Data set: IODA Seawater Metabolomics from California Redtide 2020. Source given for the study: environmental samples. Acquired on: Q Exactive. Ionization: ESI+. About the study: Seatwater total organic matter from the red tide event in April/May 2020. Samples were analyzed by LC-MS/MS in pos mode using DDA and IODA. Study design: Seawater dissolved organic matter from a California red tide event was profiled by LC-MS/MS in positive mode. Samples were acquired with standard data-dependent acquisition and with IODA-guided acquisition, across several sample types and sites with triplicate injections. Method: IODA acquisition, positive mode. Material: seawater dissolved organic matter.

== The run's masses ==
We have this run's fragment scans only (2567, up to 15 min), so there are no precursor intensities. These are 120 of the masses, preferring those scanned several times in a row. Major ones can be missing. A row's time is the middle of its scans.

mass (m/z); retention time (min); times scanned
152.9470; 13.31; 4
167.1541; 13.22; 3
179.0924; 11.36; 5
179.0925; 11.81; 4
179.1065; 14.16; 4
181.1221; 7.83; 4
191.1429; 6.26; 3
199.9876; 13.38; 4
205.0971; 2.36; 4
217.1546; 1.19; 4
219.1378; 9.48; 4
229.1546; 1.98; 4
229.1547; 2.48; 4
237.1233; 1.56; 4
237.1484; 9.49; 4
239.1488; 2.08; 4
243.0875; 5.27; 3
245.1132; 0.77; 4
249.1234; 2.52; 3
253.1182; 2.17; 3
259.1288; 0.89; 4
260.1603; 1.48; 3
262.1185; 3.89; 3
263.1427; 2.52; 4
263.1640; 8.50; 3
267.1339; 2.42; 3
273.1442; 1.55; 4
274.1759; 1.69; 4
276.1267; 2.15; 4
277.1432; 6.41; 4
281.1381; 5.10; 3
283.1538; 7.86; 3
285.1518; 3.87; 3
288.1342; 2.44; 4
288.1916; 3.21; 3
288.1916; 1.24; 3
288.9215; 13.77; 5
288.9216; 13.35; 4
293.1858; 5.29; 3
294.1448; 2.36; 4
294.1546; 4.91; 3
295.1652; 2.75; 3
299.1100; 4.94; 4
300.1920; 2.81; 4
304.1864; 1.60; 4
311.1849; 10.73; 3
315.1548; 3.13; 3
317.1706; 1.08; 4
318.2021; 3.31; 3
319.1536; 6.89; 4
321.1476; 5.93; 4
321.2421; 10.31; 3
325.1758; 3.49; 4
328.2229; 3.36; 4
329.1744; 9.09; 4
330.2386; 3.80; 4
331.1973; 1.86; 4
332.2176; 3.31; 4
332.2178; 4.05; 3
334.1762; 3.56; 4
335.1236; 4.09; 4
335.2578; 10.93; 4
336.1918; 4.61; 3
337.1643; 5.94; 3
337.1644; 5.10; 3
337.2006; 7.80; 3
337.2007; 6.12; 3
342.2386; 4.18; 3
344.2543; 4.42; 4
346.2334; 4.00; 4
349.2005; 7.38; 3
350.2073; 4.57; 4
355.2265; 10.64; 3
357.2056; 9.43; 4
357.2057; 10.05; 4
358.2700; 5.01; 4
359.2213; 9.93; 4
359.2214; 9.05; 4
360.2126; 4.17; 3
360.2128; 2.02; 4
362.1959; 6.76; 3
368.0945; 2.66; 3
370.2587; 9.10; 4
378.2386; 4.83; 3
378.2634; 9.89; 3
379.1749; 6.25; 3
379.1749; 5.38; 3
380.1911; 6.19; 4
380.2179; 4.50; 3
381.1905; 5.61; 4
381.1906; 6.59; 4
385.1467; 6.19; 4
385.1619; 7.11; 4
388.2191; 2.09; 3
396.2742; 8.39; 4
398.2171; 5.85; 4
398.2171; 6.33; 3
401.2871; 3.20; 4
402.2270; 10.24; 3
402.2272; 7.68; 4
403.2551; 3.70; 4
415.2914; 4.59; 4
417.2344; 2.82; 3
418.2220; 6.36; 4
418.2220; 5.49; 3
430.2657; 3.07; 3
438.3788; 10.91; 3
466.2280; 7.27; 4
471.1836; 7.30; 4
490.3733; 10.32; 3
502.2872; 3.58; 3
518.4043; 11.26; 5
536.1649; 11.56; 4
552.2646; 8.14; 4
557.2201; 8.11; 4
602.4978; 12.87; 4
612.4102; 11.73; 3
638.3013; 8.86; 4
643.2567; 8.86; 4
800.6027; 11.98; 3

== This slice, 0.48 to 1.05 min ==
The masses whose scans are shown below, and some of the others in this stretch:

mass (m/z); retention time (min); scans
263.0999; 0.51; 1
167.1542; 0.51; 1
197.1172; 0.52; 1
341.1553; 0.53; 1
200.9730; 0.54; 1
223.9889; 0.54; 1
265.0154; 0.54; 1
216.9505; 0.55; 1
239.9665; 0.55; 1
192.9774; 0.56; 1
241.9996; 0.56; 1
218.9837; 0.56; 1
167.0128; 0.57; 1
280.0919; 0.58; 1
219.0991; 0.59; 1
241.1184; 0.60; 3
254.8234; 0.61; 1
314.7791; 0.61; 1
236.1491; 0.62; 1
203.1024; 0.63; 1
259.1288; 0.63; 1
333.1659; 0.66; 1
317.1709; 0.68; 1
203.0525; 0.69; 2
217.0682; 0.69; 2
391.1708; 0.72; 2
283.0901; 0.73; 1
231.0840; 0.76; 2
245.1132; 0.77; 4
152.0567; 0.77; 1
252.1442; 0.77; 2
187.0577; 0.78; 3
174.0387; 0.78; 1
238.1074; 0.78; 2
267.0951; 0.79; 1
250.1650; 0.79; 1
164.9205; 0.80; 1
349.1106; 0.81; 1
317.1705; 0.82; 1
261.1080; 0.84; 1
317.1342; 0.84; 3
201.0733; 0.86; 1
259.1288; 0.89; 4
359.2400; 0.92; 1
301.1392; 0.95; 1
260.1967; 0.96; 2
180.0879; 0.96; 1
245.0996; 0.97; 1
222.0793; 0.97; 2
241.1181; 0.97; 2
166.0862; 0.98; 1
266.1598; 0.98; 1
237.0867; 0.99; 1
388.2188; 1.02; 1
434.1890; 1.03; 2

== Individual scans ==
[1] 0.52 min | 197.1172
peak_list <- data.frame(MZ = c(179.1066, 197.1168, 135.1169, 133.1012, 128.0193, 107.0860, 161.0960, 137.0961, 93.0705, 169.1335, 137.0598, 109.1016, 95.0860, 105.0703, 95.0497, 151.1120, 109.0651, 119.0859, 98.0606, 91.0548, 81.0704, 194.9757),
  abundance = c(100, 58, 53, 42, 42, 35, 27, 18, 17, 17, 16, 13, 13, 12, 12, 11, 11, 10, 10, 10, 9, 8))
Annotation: Tentative: Loliolide (C11H16O3, [M+H]+), CC1(C)CC(O)CC2(C)OC(=O)C=C12, or a close isomer. Compound class: Organoheterocyclic compounds > Benzofurans.
Peak formulas, by exact mass:
- 81.0704 C6H9+ (C5H8O3 lost)
- 91.0548 C7H7+ (C4H10O3 lost)
- 93.0705 C7H9+ (C4H8O3 lost)
- 95.0497 C6H7O+ (C5H10O2 lost)
- 95.0860 C7H11+ (C4H6O3 lost)
- 105.0703 C8H9+ (C3H8O3 lost)
- 107.0860 C8H11+ (C3H6O3 lost)
- 109.0651 C7H9O+ (C4H8O2 lost)
- 109.1016 C8H13+ (C3H4O3 lost)
- 119.0859 C9H11+ (C2H6O3 lost)
- 135.1169 C10H15+ (CH2O3 lost)
- 137.0598 C8H9O2+ (C3H8O lost)
- 137.0961 C9H13O+ (C2H4O2 lost)
- 151.1120 C10H15O+ (CH2O2 lost)
- 161.0960 C11H13O+ (2 H2O lost)
- 179.1066 C11H15O2+ (H2O lost)
- 197.1168 C11H17O3+ (precursor)

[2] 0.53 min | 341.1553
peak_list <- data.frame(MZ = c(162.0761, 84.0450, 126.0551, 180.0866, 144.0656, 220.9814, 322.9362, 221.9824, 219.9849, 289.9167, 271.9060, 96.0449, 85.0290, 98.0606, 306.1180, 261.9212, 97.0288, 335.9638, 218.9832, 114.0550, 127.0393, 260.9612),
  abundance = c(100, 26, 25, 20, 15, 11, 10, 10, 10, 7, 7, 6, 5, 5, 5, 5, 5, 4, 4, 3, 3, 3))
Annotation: Likely formula C12H24N2O9 ([M+H]+, ion C12H25N2O9+).
Peak formulas, by exact mass:
- 84.0450 C4H6NO+
- 85.0290 C4H5O2+
- 96.0449 C5H6NO+
- 97.0288 C5H5O2+
- 98.0606 C5H8NO+
- 126.0551 C6H8NO2+
- 144.0656 C6H10NO3+ (C6H15NO6 lost)
- 162.0761 C6H12NO4+ (C6H13NO5 lost)
- 180.0866 C6H14NO5+ (C6H11NO4 lost)
- 306.1180 C12H20NO8+ (H2O + NH3 lost)

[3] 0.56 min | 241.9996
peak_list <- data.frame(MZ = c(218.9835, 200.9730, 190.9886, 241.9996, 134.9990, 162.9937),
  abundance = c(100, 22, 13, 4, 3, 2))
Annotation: Reads as inorganic or metal-containing ion.

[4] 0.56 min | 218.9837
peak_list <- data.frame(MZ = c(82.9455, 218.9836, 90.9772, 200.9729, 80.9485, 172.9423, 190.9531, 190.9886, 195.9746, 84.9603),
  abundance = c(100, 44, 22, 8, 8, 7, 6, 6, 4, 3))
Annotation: Reads as inorganic or metal-containing ion.

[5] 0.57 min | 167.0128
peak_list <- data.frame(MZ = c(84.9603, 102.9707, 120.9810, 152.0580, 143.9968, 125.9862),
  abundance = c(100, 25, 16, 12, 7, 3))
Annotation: Reads as inorganic or metal-containing ion.

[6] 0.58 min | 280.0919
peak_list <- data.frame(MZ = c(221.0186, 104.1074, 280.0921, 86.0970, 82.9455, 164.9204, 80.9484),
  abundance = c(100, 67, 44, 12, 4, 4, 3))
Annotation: [M+Na]+ of C8H20NO6P, probably Glycero-3-phosphocholine, C[N+](C)(C)CCOP(=O)([O-])OCC(O)CO. Class: Glycerophospholipids.
Candidates for C8H20NO6P [M+Na]+, with the chance of each:
- Glycero-3-phosphocholine, C[N+](C)(C)CCOP(=O)([O-])OCC(O)CO 0.85
- beta-glycerylphosphocholine, C[N+](C)(C)CCOP(=O)([O-])OC(CO)CO 0.03
- other 0.12
Peak formulas, by exact mass:
- 86.0970 C5H12N+ (C3H8NaO6P lost)
- 104.1074 C5H14NO+ choline
- 221.0186 C5H11NaO6P+ from *CCOP(=O)([O-])OCC(O)CO
- 280.0921 C8H20NNaO6P+ (precursor)

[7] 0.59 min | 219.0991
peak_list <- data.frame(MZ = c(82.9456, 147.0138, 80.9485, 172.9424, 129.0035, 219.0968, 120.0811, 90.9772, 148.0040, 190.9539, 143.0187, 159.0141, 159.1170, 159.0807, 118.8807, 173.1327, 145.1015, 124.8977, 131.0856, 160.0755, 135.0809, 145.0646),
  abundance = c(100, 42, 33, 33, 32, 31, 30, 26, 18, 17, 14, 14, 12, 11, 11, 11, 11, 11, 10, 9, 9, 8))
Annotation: By mass alone: 160.0755 C10H10NO+. Formula: undetermined. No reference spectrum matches.

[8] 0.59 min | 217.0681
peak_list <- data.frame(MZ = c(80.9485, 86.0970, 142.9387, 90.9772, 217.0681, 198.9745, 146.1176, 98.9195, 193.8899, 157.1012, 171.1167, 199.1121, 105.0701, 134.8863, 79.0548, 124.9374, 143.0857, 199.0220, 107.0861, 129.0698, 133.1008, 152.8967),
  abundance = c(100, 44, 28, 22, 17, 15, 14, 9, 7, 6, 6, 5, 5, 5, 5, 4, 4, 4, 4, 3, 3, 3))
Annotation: By mass alone: 157.1012 C12H13+. Formula: undetermined. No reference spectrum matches.

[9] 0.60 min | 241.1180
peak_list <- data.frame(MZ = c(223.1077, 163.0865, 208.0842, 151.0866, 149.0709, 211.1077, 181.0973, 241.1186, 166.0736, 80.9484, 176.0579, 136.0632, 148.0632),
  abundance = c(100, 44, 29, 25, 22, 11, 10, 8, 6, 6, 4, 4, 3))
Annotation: Likely formula C11H16N2O4 ([M+H]+, ion C11H17N2O4+). Class: Benzene and substituted derivatives.
Peak formulas, by exact mass:
- 149.0709 C8H9N2O+ (C3H8O3 lost)
- 151.0866 C8H11N2O+ (C3H6O3 lost)
- 163.0865 C9H11N2O+ (C2H6O3 lost)
- 181.0973 C9H13N2O2+ (C2H4O2 lost)
- 208.0842 C10H12N2O3+•
- 211.1077 C10H15N2O3+ (CH2O lost)
- 223.1077 C11H15N2O3+ (H2O lost)
- 241.1186 C11H17N2O4+ (precursor)

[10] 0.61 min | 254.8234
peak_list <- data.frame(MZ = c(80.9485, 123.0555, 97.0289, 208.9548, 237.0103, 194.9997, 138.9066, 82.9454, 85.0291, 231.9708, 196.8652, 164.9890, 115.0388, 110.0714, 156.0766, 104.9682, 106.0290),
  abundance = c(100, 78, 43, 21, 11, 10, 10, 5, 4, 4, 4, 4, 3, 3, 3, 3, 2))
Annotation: Reads as salt cluster ion (Cl4Na5+).

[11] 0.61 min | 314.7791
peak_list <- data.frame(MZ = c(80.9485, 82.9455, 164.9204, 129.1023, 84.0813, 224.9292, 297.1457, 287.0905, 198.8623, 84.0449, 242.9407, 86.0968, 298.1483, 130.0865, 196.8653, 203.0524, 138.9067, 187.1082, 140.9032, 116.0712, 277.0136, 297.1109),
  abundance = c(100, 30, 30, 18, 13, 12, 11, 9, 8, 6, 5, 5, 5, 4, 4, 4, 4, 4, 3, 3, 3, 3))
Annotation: Reads as inorganic or metal-containing ion. A better scan would help confirm this.

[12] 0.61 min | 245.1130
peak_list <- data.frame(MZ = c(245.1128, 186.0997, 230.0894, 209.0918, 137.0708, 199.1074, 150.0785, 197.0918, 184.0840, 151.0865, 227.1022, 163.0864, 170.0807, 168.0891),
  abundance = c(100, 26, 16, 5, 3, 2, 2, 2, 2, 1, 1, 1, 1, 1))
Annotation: The ion is C10H17N2O5+. Class: Carboxylic acids and derivatives.
Peak formulas, by exact mass:
- 137.0708 C7H9N2O+ (C3H8O4 lost)
- 151.0865 C8H11N2O+ (C2H6O4 lost)
- 163.0864 C9H11N2O+
- 197.0918 C9H13N2O3+ (CH4O2 lost)
- 199.1074 C9H15N2O3+ (CH2O2 lost)
- 209.0918 C10H13N2O3+ (2 H2O lost)
- 227.1022 C10H15N2O4+ (H2O lost)
- 230.0894 C9H14N2O5+•
- 245.1128 C10H17N2O5+ (precursor)

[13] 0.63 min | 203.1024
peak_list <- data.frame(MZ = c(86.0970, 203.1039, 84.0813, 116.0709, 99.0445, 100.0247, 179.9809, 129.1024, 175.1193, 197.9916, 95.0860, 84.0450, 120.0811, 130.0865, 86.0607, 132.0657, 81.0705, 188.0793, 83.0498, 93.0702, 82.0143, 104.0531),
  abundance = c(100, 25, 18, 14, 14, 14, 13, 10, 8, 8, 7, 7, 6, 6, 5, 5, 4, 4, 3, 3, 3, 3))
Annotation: The ion is C8H15N2O4+. Class: Carboxylic acids and derivatives.
Peak formulas, by exact mass:
- 81.0705 C6H9+ (C2H6N2O4 lost)
- 84.0450 C4H6NO+ (C4H9NO3 lost)
- 84.0813 C5H10N+ (C3H5NO4 lost)
- 86.0607 C4H8NO+ (C4H7NO3 lost)
- 86.0970 C5H12N+ (C3H3NO4 lost)
- 95.0860 C7H11+ (CH4N2O4 lost)
- 99.0445 C5H7O2+ (C3H8N2O2 lost)
- 116.0709 C5H10NO2+ (C3H5NO2 lost)
- 129.1024 C6H13N2O+ (C2H2O3 lost)
- 130.0865 C6H12NO2+ (C2H3NO2 lost)
- 132.0657 C5H10NO3+ (C3H5NO lost)
- 203.1039 C8H15N2O4+ (precursor)

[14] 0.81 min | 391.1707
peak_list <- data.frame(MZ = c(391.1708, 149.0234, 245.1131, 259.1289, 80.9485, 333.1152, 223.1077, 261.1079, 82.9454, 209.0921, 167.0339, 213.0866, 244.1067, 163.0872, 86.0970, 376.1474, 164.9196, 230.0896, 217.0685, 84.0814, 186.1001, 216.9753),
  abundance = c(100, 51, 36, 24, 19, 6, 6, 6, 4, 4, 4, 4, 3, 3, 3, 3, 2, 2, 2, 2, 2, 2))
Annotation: Likely formula C16H26N2O9 ([M+H]+, ion C16H27N2O9+).
Peak formulas, by exact mass:
- 86.0970 C5H12N+
- 149.0234 C8H5O3+
- 163.0872 C9H11N2O+
- 167.0339 C8H7O4+
- 209.0921 C10H13N2O3+ (C6H14O6 lost)
- 213.0866 C9H13N2O4+ (C7H14O5 lost)
- 223.1077 C11H15N2O3+ (C5H12O6 lost)
- 245.1131 C10H17N2O5+ (C6H10O4 lost)
- 259.1289 C11H19N2O5+ (C5H8O4 lost)
- 261.1079 C10H17N2O6+ (C6H10O3 lost)
- 391.1708 C16H27N2O9+ (precursor)

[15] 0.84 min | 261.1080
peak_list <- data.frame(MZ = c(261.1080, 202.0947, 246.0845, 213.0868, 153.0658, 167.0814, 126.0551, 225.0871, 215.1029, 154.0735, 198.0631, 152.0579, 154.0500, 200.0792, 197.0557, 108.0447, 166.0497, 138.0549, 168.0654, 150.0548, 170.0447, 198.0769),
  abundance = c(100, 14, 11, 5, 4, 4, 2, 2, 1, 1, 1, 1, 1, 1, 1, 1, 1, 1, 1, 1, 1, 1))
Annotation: Likely formula C10H16N2O6 ([M+H]+, ion C10H17N2O6+). Class: Carboxylic acids and derivatives.
Candidates for C10H16N2O6 [M+H]+, with the chance of each:
- COC1=C(N)CC(O)(CO)C(O)C1=NCC(=O)O (in silico) 0.12
- COC1=C(N)C(O)C(O)(CO)CC1=NCC(=O)O (in silico) 0.07
- other 0.81
Peak formulas, by exact mass:
- 108.0447 C6H6NO+ (C4H11NO5 lost)
- 126.0551 C6H8NO2+ (C4H9NO4 lost)
- 138.0549 C7H8NO2+ (C3H9NO4 lost)
- 150.0548 C8H8NO2+
- 153.0658 C7H9N2O2+ (C3H8O4 lost)
- 154.0500 C7H8NO3+ (C3H9NO3 lost)
- 166.0497 C8H8NO3+
- 167.0814 C8H11N2O2+ (C2H6O4 lost)
- 168.0654 C8H10NO3+ (C2H7NO3 lost)
- 170.0447 C7H8NO4+ (C3H9NO2 lost)
- 197.0557 C8H9N2O4+
- 213.0868 C9H13N2O4+ (CH4O2 lost)
- 215.1029 C9H15N2O4+ (CH2O2 lost)
- 225.0871 C10H13N2O4+ (2 H2O lost)
- 246.0845 C9H14N2O6+•
- 261.1080 C10H17N2O6+ (precursor)

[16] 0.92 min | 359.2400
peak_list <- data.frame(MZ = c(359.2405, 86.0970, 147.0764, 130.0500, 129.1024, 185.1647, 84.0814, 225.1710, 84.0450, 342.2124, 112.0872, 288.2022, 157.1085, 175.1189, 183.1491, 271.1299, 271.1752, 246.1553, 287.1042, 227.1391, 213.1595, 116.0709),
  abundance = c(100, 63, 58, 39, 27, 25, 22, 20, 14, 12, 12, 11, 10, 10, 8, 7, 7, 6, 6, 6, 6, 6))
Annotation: Likely formula C15H30N6O4 ([M+H]+, ion C15H31N6O4+).
Peak formulas, by exact mass:
- 84.0450 C4H6NO+
- 84.0814 C5H10N+
- 86.0970 C5H12N+
- 112.0872 C5H10N3+
- 116.0709 C5H10NO2+
- 129.1024 C6H13N2O+
- 130.0500 C5H8NO3+
- 147.0764 C5H11N2O3+
- 157.1085 C6H13N4O+
- 175.1189 C6H15N4O2+ (C9H16N2O2 lost)
- 183.1491 C10H19N2O+ (C5H12N4O3 lost)
- 185.1647 C10H21N2O+ (C5H10N4O3 lost)
- 213.1595 C11H21N2O2+ (C4H10N4O2 lost)
- 225.1710 C11H21N4O+ (C4H10N2O3 lost)
- 227.1391 C11H19N2O3+ (C4H12N4O lost)
- 246.1553 C9H20N5O3+ (C6H11NO lost)
- 359.2405 C15H31N6O4+ (precursor)

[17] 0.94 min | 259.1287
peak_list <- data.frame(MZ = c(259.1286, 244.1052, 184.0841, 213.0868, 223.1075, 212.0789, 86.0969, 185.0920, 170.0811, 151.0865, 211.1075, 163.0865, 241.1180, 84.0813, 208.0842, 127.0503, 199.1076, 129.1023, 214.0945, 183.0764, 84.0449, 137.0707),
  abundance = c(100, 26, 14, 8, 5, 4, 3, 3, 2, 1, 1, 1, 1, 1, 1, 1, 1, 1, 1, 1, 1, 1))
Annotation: Likely formula C11H18N2O5 ([M+H]+, ion C11H19N2O5+).
Candidates for C11H18N2O5 [M+H]+, with the chance of each:
- aplysiapalythine C, CN=C1CC(O)(CO)CC(NCC(=O)O)=C1OC 0.29
- COC1=C(NC=C(O)CO)CC(O)(CO)CC1=N (in silico) 0.06
- other 0.65
Peak formulas, by exact mass:
- 84.0813 C5H10N+ (C6H9NO5 lost)
- 86.0969 C5H12N+ (C6H7NO5 lost)
- 127.0503 C5H7N2O2+ (C6H12O3 lost)
- 151.0865 C8H11N2O+ (C3H8O4 lost)
- 163.0865 C9H11N2O+
- 170.0811 C8H12NO3+ (C3H7NO2 lost)
- 184.0841 C8H12N2O3+•
- 185.0920 C8H13N2O3+ (C3H6O2 lost)
- 199.1076 C9H15N2O3+ (C2H4O2 lost)
- 211.1075 C10H15N2O3+ (CH4O2 lost)
- 212.0789 C9H12N2O4+•
- 213.0868 C9H13N2O4+ (C2H6O lost)
- 223.1075 C11H15N2O3+ (2 H2O lost)
- 241.1180 C11H17N2O4+ (H2O lost)
- 244.1052 C10H16N2O5+•
- 259.1286 C11H19N2O5+ (precursor)

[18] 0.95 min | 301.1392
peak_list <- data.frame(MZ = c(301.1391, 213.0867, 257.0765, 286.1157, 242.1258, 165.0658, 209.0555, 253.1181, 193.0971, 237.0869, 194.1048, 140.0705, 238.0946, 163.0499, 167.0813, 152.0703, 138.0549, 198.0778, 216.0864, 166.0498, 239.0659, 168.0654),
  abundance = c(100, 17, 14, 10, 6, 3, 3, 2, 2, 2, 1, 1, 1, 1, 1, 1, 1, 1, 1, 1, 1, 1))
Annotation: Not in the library, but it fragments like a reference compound (CCC=NC1=C(OC)C(=NCC(=O)O)CC(O)(CO)C1) offset by +15.9949 = +O. Likely C13H20N2O6, observed as [M+H]+. Treat the relationship as a lead only.
Peak formulas, by exact mass:
- 138.0549 C7H8NO2+ (C6H13NO4 lost)
- 193.0971 C10H13N2O2+ (C3H8O4 lost)
- 213.0867 C9H13N2O4+ (C4H8O2 lost)
- 242.1258 C11H18N2O4+•
- 257.0765 C10H13N2O6+ (C3H8 lost)
- 286.1157 C12H18N2O6+•
- 301.1391 C13H21N2O6+ (precursor)

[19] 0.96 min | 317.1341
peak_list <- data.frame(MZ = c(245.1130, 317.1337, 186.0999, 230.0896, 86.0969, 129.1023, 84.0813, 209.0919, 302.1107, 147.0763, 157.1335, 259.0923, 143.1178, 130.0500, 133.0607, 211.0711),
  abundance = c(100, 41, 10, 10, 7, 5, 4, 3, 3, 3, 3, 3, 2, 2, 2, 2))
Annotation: Likely formula C13H20N2O7 ([M+H]+, ion C13H21N2O7+). Class: Carboxylic acids and derivatives.
Peak formulas, by exact mass:
- 86.0969 C5H12N+
- 129.1023 C6H13N2O+ (C7H8O6 lost)
- 245.1130 C10H17N2O5+ (C3H4O2 lost)
- 317.1337 C13H21N2O7+ (precursor)

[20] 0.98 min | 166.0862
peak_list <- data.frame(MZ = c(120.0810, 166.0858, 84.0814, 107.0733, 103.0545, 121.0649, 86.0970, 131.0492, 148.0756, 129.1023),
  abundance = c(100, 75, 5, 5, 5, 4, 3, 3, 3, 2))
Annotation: The ion is C9H12NO2+. Class: Carboxylic acids and derivatives.
Peak formulas, by exact mass:
- 84.0814 C5H10N+ (C4H2O2 lost)
- 103.0545 C8H7+ (CH5NO2 lost)
- 120.0810 C8H10N+ (CH2O2 lost)
- 121.0649 C8H9O+ (CH3NO lost)
- 166.0858 C9H12NO2+ (precursor)

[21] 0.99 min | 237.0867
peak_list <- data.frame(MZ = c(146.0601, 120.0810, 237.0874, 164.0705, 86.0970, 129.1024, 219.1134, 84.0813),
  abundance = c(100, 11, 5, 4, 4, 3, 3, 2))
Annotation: The ion is C11H13N2O4+.
Peak formulas, by exact mass:
- 120.0810 C8H10N+ (C3H3NO4 lost)
- 146.0601 C9H8NO+ (C2H5NO3 lost)
- 237.0874 C11H13N2O4+ (precursor)

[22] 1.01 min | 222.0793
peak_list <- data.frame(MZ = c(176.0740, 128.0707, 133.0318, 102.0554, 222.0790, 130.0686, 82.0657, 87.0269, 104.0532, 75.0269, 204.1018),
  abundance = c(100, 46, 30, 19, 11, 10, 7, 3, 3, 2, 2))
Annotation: Likely formula C8H15NO4S ([M+H]+, ion C8H16NO4S+). Class: Carboxylic acids and derivatives.
Candidates for C8H15NO4S [M+H]+, with the chance of each:
- 2-(1-carboxyethylamino)-4-methylsulfanylbutanoic acid, CSCCC(NC(C)C(=O)O)C(=O)O 0.49
- other 0.51
Peak formulas, by exact mass:
- 82.0657 C5H8N+ (C3H8O4S lost)
- 102.0554 C4H8NO2+ (C4H8O2S lost)
- 128.0707 C6H10NO2+ (C2H6O2S lost)
- 130.0686 C6H12NS+ (C2H4O4 lost)
- 133.0318 C5H9O2S+ (C3H7NO2 lost)
- 176.0740 C7H14NO2S+ (CH2O2 lost)
- 222.0790 C8H16NO4S+ (precursor)

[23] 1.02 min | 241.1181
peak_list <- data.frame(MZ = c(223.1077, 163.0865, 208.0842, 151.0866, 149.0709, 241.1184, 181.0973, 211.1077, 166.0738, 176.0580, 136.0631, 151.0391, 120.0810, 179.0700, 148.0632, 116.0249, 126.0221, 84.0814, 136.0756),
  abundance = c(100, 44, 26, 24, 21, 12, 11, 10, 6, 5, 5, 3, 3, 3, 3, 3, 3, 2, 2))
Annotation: Likely formula C11H16N2O4 ([M+H]+, ion C11H17N2O4+). Class: Benzene and substituted derivatives.
Peak formulas, by exact mass:
- 149.0709 C8H9N2O+ (C3H8O3 lost)
- 151.0866 C8H11N2O+ (C3H6O3 lost)
- 163.0865 C9H11N2O+ (C2H6O3 lost)
- 181.0973 C9H13N2O2+ (C2H4O2 lost)
- 208.0842 C10H12N2O3+•
- 211.1077 C10H15N2O3+ (CH2O lost)
- 223.1077 C11H15N2O3+ (H2O lost)
- 241.1184 C11H17N2O4+ (precursor)

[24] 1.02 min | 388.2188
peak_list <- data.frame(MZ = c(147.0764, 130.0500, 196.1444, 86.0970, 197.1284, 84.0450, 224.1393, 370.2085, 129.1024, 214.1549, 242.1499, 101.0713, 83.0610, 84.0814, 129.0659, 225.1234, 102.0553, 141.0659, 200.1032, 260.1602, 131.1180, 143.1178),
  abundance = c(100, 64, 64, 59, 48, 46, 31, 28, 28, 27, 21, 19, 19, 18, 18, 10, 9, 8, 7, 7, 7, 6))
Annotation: Likely formula C16H29N5O6 ([M+H]+, ion C16H30N5O6+). Class: Polypeptides.
Candidates for C16H29N5O6 [M+H]+, with the chance of each:
- Gln-Leu-Gln, CC(C)CC(NC(=O)C(N)CCC(N)=O)C(=O)NC(CCC(N)=O)C(=O)O 0.43
- Gln-Ile-Gln, CCC(C)C(NC(=O)C(N)CCC(N)=O)C(=O)NC(CCC(N)=O)C(=O)O 0.06
- other 0.51
Peak formulas, by exact mass:
- 83.0610 C4H7N2+
- 84.0450 C4H6NO+
- 84.0814 C5H10N+
- 86.0970 C5H12N+
- 101.0713 C4H9N2O+
- 102.0553 C4H8NO2+
- 129.0659 C5H9N2O2+
- 129.1024 C6H13N2O+
- 130.0500 C5H8NO3+
- 131.1180 C6H15N2O+
- 141.0659 C6H9N2O2+
- 143.1178 C7H15N2O+
- 147.0764 C5H11N2O3+
- 196.1444 C10H18N3O+ (C6H12N2O5 lost)
- 197.1284 C10H17N2O2+ (C6H13N3O4 lost)
- 200.1032 C8H14N3O3+ (C8H16N2O3 lost)
- 214.1549 C10H20N3O2+ (C6H10N2O4 lost)
- 224.1393 C11H18N3O2+ (C5H12N2O4 lost)
- 225.1234 C11H17N2O3+ (C5H13N3O3 lost)
- 242.1499 C11H20N3O3+ (C5H10N2O3 lost)
- 260.1602 C11H22N3O4+ (C5H8N2O2 lost)
- 370.2085 C16H28N5O5+ (H2O lost)

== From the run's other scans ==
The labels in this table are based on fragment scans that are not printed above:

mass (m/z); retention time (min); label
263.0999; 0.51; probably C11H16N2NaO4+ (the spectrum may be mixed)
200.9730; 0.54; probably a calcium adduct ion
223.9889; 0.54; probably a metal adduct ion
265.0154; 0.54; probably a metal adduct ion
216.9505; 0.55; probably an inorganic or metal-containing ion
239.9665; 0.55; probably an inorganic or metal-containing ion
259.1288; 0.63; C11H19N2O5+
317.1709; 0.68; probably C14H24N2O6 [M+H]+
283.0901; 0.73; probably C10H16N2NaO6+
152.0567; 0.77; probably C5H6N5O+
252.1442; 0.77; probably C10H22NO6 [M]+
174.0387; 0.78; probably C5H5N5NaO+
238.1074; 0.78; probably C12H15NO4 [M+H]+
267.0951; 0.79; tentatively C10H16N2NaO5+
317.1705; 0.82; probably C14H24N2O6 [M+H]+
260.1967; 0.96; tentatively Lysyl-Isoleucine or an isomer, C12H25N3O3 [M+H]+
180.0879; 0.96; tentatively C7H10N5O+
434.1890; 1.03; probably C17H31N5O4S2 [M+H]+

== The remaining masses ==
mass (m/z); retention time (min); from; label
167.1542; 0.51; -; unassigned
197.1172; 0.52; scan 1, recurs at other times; tentatively Loliolide or an isomer, C11H16O3 [M+H]+ (perhaps background, or a peak's tail)
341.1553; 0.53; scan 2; probably C12H24N2O9 [M+H]+
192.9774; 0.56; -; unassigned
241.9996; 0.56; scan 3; probably an inorganic or metal-containing ion
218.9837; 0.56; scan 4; probably an inorganic or metal-containing ion
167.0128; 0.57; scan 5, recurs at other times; probably an inorganic or metal-containing ion (perhaps background, or a peak's tail)
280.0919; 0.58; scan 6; likely Glycero-3-phosphocholine, C8H20NO6P [M+Na]+
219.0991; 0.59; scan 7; unassigned
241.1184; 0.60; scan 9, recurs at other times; probably C11H16N2O4 [M+H]+ (perhaps background, or a peak's tail)
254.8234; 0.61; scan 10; probably a salt cluster ion
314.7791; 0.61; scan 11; probably an inorganic or metal-containing ion
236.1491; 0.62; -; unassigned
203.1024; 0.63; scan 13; C8H15N2O4+
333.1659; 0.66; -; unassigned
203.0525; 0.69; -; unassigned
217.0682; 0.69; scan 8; unassigned
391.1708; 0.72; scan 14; probably C16H26N2O9 [M+H]+
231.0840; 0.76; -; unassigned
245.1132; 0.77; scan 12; C10H17N2O5+
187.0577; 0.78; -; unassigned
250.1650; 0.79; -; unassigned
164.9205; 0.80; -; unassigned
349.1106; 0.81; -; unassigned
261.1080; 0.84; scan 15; probably C10H16N2O6 [M+H]+
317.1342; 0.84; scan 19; probably C13H20N2O7 [M+H]+
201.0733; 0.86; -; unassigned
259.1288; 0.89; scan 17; probably C11H18N2O5 [M+H]+
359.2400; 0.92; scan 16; probably C15H30N6O4 [M+H]+
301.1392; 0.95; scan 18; probably C13H20N2O6 [M+H]+
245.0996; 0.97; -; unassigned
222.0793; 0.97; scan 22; probably C8H15NO4S [M+H]+
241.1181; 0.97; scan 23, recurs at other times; probably C11H16N2O4 [M+H]+ (perhaps background, or a peak's tail)
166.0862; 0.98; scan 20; C9H12NO2+
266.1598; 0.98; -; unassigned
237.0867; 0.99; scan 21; C11H13N2O4+
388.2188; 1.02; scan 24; probably C16H29N5O6 [M+H]+